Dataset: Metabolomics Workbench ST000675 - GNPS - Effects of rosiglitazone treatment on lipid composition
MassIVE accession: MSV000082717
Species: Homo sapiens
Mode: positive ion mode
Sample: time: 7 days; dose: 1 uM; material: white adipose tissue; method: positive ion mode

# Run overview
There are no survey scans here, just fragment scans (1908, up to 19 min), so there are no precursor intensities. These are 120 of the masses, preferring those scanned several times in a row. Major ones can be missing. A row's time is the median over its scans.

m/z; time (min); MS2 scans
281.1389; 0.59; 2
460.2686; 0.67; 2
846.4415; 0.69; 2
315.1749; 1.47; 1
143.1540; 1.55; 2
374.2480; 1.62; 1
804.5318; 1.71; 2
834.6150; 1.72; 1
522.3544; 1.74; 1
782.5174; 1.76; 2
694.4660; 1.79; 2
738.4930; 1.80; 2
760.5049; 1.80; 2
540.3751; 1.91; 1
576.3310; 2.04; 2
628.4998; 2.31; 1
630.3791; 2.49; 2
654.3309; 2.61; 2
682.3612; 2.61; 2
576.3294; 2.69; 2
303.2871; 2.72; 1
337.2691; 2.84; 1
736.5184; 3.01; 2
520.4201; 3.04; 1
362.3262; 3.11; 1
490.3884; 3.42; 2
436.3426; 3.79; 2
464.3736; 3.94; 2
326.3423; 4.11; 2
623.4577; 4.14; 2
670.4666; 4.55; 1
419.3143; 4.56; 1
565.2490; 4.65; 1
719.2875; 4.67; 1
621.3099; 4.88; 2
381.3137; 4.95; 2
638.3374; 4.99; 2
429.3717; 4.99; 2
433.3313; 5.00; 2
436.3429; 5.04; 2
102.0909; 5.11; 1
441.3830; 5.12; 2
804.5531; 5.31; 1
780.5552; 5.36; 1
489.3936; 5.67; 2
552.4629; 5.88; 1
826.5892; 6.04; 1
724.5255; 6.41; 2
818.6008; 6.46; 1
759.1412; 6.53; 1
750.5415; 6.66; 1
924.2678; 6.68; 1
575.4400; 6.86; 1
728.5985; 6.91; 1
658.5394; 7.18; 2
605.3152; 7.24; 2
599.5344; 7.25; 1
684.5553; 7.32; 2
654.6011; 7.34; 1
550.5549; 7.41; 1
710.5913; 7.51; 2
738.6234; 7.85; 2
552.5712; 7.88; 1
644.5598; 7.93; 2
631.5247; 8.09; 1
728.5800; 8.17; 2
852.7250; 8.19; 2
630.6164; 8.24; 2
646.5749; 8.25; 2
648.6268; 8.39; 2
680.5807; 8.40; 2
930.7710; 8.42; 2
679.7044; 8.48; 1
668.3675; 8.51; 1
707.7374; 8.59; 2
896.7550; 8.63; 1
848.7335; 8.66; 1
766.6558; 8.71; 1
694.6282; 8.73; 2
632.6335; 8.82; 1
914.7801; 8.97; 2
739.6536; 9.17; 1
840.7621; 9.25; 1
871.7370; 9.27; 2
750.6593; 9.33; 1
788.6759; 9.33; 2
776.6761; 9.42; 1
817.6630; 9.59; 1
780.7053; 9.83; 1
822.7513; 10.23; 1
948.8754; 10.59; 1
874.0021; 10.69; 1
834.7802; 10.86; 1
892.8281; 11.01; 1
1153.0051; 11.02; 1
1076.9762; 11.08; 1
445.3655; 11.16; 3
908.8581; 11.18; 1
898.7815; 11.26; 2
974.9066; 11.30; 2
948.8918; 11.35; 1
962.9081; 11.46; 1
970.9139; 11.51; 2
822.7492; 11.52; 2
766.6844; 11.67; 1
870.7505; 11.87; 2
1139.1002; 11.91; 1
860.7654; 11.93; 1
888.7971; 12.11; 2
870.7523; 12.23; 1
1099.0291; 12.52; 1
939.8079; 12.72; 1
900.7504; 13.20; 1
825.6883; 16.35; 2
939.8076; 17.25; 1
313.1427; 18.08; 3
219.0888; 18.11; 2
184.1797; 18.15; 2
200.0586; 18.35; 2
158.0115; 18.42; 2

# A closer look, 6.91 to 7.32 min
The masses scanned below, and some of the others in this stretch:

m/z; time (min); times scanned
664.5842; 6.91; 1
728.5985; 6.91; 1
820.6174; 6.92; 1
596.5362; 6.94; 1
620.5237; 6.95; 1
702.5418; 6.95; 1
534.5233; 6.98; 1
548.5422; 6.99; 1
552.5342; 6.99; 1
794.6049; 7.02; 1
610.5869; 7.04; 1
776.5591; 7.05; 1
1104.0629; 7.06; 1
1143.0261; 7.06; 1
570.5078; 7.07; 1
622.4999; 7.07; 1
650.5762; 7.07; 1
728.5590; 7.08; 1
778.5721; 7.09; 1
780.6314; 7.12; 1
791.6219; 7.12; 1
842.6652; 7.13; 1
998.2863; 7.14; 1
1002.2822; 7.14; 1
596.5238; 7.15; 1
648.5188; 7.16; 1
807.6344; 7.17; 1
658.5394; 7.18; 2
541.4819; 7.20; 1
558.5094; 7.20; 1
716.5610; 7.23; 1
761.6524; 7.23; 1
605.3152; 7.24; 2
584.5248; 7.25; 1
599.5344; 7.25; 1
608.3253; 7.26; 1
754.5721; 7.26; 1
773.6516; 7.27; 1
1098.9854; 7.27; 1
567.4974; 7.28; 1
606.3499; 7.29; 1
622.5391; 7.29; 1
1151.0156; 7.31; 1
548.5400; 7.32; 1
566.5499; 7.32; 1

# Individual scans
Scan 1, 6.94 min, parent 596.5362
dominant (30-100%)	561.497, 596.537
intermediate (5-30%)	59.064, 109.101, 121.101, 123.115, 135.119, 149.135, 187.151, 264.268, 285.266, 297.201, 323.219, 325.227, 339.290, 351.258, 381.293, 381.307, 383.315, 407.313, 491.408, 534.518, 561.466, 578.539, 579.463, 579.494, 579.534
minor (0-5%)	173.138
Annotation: Composition C40H70NO2+; not identified further. This scan alone may not settle the call.

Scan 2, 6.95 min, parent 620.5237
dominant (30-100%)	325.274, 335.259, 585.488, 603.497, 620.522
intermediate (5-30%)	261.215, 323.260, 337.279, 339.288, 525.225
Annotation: diacylglycerol; DG 35:4; C38H66O5; [M+NH4]+.
Fragment ions: 323.260 C20H35O3+ | 325.274 C20H37O3+ | 335.259 C21H35O3+ | 339.288 C21H39O3+ | 585.488 C38H65O4+ (H2O + NH3 lost) | 603.497 C38H67O5+ (NH3 lost) | 620.522 precursor

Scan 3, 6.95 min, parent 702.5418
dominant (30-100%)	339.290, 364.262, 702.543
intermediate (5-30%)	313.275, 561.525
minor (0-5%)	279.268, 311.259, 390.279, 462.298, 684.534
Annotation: Ion C39H77NO7P+, likely [M+H]+ of C39H76NO7P; structure open. Class: Glycerophospholipids.
Fragment ions: 279.268 C19H35O+ | 311.259 C19H35O3+ | 313.275 C19H37O3+ | 339.290 C21H39O3+ | 390.279 C20H41NO4P+ | 462.298 C23H45NO6P+ | 561.525 C37H69O3+ (C2H8NO4P lost) | 684.534 C39H75NO6P+ (H2O lost) | 702.543 precursor

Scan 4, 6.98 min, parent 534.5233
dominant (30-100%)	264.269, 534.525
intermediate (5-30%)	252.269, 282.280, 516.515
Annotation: Composition C35H68NO2+; not identified further. Class: Sphingolipids.
Fragment ions: 252.269 C17H34N+ | 264.269 C18H34N+ | 282.280 C18H36NO+ | 516.515 C35H66NO+ (H2O lost) | 534.525 precursor

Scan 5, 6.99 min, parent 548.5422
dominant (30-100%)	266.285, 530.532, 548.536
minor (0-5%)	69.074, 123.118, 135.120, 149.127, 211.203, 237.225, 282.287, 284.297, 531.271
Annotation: Composition C36H70NO2+; not identified further.
Chance of each structure for C36H69NO2 [M+H]+: 0.11 N-(3-hydroxyoctadec-4-en-2-yl)octadec-9-enamide, CCCCCCCCC=CCCCCCCCC(=O)NC(C)C(O)C=CCCCCCCCCCCCCC | 0.04 CCCCCCCCC=CCCCCCCCC(=O)NCCCCCCCCC=CCCCCCCCCO (in silico) | 0.04 CCCCCCCCC=CCCCCCCCC(=O)NC(CO)CC=CCCCCCCCCCCCCC (in silico) | 0.81 none of these
Fragment ions: 123.118 C9H15+ | 266.285 C18H36N+ | 284.297 C18H38NO+ | 530.532 C36H68NO+ (H2O lost) | 548.536 precursor

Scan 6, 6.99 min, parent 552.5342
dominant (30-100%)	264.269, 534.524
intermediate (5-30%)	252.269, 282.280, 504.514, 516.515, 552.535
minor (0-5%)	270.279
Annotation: Lipid: Cer 18:1;O2/17:0 (C35H69NO3, [M+H]+).
Fragment ions: 252.269 C17H34N+ | 264.269 C18H34N+ | 270.279 C17H36NO+ | 282.280 C18H36NO+ | 504.514 C34H66NO+ (CH4O2 lost) | 516.515 C35H66NO+ (2 H2O lost) | 534.524 C35H68NO2+ (H2O lost) | 552.535 precursor

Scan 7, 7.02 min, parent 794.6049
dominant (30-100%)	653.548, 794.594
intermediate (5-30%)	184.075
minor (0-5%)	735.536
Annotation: Ion C46H85NO7P+, likely [M+H]+ of C46H84NO7P; structure open. Class: Glycerophospholipids.
Fragment ions: 735.536 C43H76O7P+ (C3H9N lost)

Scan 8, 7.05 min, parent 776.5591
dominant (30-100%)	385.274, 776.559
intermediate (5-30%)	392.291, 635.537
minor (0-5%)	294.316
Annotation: Tentatively the lipid PE O-40:7 (C45H78NO7P, [M+H]+).
Fragment ions: 294.316 C20H40N+ | 392.291 C20H43NO4P+ | 776.559 precursor

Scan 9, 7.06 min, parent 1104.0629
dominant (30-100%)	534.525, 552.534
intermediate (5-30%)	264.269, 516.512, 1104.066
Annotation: Elutes with scan 6, and together they fit one molecule, C35H69NO3, as [M+H]+ there and [2M+H]+ here. So this ion is probably C70H139N2O6+.

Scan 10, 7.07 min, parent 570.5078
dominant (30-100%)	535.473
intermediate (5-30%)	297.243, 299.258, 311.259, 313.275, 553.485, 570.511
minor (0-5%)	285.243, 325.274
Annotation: Fragments are those of a diacylglycerol. Mass fits DG 31:1, C34H64O5, as [M+NH4]+.
Fragment ions: 285.243 C17H33O3+ | 297.243 C18H33O3+ | 299.258 C18H35O3+ | 311.259 C19H35O3+ | 313.275 C19H37O3+ | 325.274 C20H37O3+ | 535.473 C34H63O4+ (H2O + NH3 lost) | 553.485 C34H65O5+ (NH3 lost) | 570.511 precursor

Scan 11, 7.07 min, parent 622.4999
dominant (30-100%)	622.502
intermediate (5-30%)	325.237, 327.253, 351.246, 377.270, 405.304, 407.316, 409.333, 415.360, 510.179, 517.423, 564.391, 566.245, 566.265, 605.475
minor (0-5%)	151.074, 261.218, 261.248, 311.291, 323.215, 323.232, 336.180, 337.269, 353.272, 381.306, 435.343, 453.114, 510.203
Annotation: Level 3: TG 34:3 | C37H64O6 | [M+NH4]+.
Fragment ions: 325.237 C19H33O4+ | 327.253 C19H35O4+ | 336.180 C18H26NO5+ | 353.272 C21H37O4+ | 377.270 C23H37O4+ | 405.304 C25H41O4+ | 407.316 C25H43O4+ | 409.333 C25H45O4+ | 415.360 C28H47O2+ | 517.423 C33H57O4+ (C4H11NO2 lost) | 605.475 C37H65O6+ (NH3 lost) | 622.502 precursor

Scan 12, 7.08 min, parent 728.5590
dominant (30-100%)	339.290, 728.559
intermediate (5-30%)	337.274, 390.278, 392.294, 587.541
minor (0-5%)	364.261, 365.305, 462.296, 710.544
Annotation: Ion C41H79NO7P+, likely [M+H]+ of C41H78NO7P; structure open. Class: Glycerophospholipids.
Fragment ions: 337.274 C21H37O3+ | 339.290 C21H39O3+ | 365.305 C23H41O3+ | 462.296 C23H45NO6P+ | 587.541 C39H71O3+ (C2H8NO4P lost) | 710.544 C41H77NO6P+ (H2O lost) | 728.559 precursor

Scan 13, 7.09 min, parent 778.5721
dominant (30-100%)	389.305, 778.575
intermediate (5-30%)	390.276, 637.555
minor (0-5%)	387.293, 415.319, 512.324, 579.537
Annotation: Ion C45H81NO7P+, likely [M+H]+ of C45H80NO7P; structure open. Class: Glycerophospholipids.
Fragment ions: 389.305 C25H41O3+ | 390.276 C20H41NO4P+ | 415.319 C27H43O3+ | 579.537 C37H71O4+ (C8H10NO3P lost) | 778.575 precursor

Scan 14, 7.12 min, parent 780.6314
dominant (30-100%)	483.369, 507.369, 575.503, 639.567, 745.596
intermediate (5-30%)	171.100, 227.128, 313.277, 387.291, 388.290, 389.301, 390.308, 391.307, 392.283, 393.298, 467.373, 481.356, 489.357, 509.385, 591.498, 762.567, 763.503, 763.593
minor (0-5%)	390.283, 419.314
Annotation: Best ion formula, uncertain: C46H86NO8+.
Fragment ions: 171.100 C9H15O3+ | 227.128 C12H19O4+ | 387.291 C25H39O3+ | 391.307 C21H43O6+ | 392.283 C23H38NO4+ | 393.298 C24H41O4+ | 419.314 C26H43O4+ | 467.373 C28H51O5+ | 481.356 C28H49O6+ | 483.369 C28H51O6+ | 507.369 C30H51O6+ | 509.385 C30H53O6+ | 575.503 C37H67O4+ | 591.498 C37H67O5+ (C9H19NO3 lost) | 639.567 C43H75O3+ | 745.596 C46H81O7+ (H2O + NH3 lost)

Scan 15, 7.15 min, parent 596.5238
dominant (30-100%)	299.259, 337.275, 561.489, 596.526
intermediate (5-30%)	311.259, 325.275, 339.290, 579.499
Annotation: Fragments are those of a diacylglycerol. Mass fits DG 33:2, C36H66O5, as [M+NH4]+.
Fragment ions: 299.259 C18H35O3+ | 311.259 C19H35O3+ | 325.275 C20H37O3+ | 337.275 C21H37O3+ | 339.290 C21H39O3+ | 561.489 C36H65O4+ (H2O + NH3 lost) | 579.499 C36H67O5+ (NH3 lost) | 596.526 precursor

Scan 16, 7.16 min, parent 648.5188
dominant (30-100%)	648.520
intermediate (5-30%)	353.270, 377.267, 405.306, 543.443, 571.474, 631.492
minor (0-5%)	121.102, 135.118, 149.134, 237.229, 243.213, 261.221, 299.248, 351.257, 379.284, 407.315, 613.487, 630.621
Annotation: Composition C39H70NO6+; not identified further. Class: Glycerolipids.
Fragment ions: 121.102 C9H13+ | 135.118 C10H15+ | 243.213 C18H27+ | 261.221 C18H29O+ | 353.270 C21H37O4+ | 377.267 C23H37O4+ | 379.284 C23H39O4+ | 407.315 C25H43O4+ | 543.443 C35H59O4+ (C4H11NO2 lost) | 571.474 C37H63O4+ (C2H7NO2 lost) | 613.487 C39H65O5+ (H2O + NH3 lost) | 631.492 C39H67O6+ (NH3 lost) | 648.520 precursor

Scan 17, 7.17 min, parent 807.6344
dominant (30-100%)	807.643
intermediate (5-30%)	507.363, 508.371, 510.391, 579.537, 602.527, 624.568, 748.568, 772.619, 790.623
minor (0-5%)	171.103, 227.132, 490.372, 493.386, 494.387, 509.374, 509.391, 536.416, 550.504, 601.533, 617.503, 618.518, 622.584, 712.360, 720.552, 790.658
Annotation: Lipid SM 40:2;O2 (C45H89N2O6P, [M+Na]+); chains and positions are not fixed. This scan alone may not settle the call.
Fragment ions: 510.391 C26H57NO6P+ | 618.518 C35H73NO5P+ (C10H16NNaO lost) | 748.568 C42H80NNaO6P+ (C3H9N lost) | 807.643 precursor

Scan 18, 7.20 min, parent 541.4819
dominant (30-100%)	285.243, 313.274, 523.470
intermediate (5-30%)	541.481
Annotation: Ion C33H65O5+, likely [M+H]+ of C33H64O5; structure open. Class: Glycerolipids.
Fragment ions: 285.243 C17H33O3+ | 313.274 C19H37O3+ | 523.470 C33H63O4+ (H2O lost) | 541.481 precursor

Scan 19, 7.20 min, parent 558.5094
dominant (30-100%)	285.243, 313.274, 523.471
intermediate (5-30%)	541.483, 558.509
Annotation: Elutes with scan 18, and together they fit one molecule, C33H64O5, as [M+H]+ there and [M+NH4]+ here. [M+NH4]+ of DG 14:0_16:0, C33H64O5 (rule-based lipid annotation).
Fragment ions: 285.243 C17H33O3+ | 313.274 C19H37O3+ | 523.471 C33H63O4+ (H2O + NH3 lost) | 541.483 C33H65O5+ (NH3 lost) | 558.509 precursor

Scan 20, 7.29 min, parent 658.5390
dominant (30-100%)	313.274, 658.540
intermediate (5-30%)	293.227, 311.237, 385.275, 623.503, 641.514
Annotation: Fragments are those of a diacylglycerol. Mass fits DG 16:0_22:6, C41H68O5, as [M+NH4]+. Double-bond positions are not determined.
Fragment ions: 293.227 C22H29+ | 311.237 C22H31O+ | 313.274 C19H37O3+ | 385.275 C25H37O3+ | 623.503 C41H67O4+ (H2O + NH3 lost) | 641.514 C41H69O5+ (NH3 lost) | 658.540 precursor

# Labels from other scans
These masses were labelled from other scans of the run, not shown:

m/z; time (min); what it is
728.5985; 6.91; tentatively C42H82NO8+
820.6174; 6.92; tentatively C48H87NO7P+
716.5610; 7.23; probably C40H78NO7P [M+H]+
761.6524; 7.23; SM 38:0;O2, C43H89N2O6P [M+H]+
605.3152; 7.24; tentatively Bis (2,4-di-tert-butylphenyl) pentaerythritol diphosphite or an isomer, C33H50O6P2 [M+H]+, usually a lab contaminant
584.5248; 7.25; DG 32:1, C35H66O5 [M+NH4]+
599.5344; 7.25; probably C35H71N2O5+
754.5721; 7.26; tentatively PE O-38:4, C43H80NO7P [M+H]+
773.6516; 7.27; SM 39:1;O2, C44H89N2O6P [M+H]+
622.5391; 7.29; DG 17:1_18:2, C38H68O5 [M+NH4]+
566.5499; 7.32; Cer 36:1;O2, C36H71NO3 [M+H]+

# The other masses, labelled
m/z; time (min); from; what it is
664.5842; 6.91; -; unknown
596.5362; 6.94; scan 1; probably C40H70NO2+
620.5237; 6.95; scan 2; DG 35:4, C38H66O5 [M+NH4]+
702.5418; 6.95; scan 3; probably C39H76NO7P [M+H]+
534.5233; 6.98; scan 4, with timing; probably [M+H-H2O]+ of the molecule that gives 552.5342 (Cer 18:1;O2/17:0)
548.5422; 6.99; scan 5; C36H70NO2+
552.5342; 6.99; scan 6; Cer 18:1;O2/17:0, C35H69NO3 [M+H]+
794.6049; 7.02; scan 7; probably C46H84NO7P [M+H]+
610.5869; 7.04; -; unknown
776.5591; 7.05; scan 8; tentatively PE O-40:7, C45H78NO7P [M+H]+
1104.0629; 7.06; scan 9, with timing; probably [2M+H]+ of the molecule that gives 552.5342 (Cer 18:1;O2/17:0)
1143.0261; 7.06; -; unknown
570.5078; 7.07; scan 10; DG 31:1, C34H64O5 [M+NH4]+
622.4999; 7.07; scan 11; TG 34:3, C37H64O6 [M+NH4]+
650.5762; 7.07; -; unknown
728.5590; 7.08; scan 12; probably C41H78NO7P [M+H]+
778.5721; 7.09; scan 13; probably C45H80NO7P [M+H]+
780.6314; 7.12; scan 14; tentatively C46H86NO8+
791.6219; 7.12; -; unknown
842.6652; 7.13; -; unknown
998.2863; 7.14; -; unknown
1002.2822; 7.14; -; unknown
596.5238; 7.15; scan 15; DG 33:2, C36H66O5 [M+NH4]+
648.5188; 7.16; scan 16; C39H70NO6+
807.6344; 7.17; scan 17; likely SM 40:2;O2, C45H89N2O6P [M+Na]+
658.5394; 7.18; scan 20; DG 16:0_22:6, C41H68O5 [M+NH4]+
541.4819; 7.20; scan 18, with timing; probably [M+H]+ of the molecule that gives 558.5094 (DG 14:0_16:0)
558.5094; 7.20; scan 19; DG 14:0_16:0, C33H64O5 [M+NH4]+
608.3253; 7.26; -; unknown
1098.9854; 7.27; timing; probably [2M+NH4]+ of the molecule that gives 558.5094 (DG 14:0_16:0)
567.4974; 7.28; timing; probably [M+H]+ of the molecule that gives 584.5248 (DG 32:1)
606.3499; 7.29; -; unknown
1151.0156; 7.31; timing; probably [2M+NH4]+ of the molecule that gives 584.5248 (DG 32:1)
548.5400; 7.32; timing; probably [M+H-H2O]+ of the molecule that gives 566.5499 (Cer 36:1;O2)

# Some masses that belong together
- At 6.99 min, 3 masses probably come from one molecule, Cer 18:1;O2/17:0 (C35H69NO3): 552.5342 [M+H]+, 534.5233 [M+H-H2O]+ and 1104.0629 [2M+H]+.
- At 7.20 min, 3 masses probably come from one molecule, DG 14:0_16:0 (C33H64O5): 558.5094 [M+NH4]+, 541.4819 [M+H]+ and 1098.9854 [2M+NH4]+.
- At 7.25 min, 3 masses probably come from one molecule, DG 32:1 (C35H66O5): 584.5248 [M+NH4]+, 567.4974 [M+H]+ and 1151.0156 [2M+NH4]+.
- At 7.32 min, 2 masses probably come from one molecule, Cer 36:1;O2 (C36H71NO3): 566.5499 [M+H]+ and 548.5400 [M+H-H2O]+.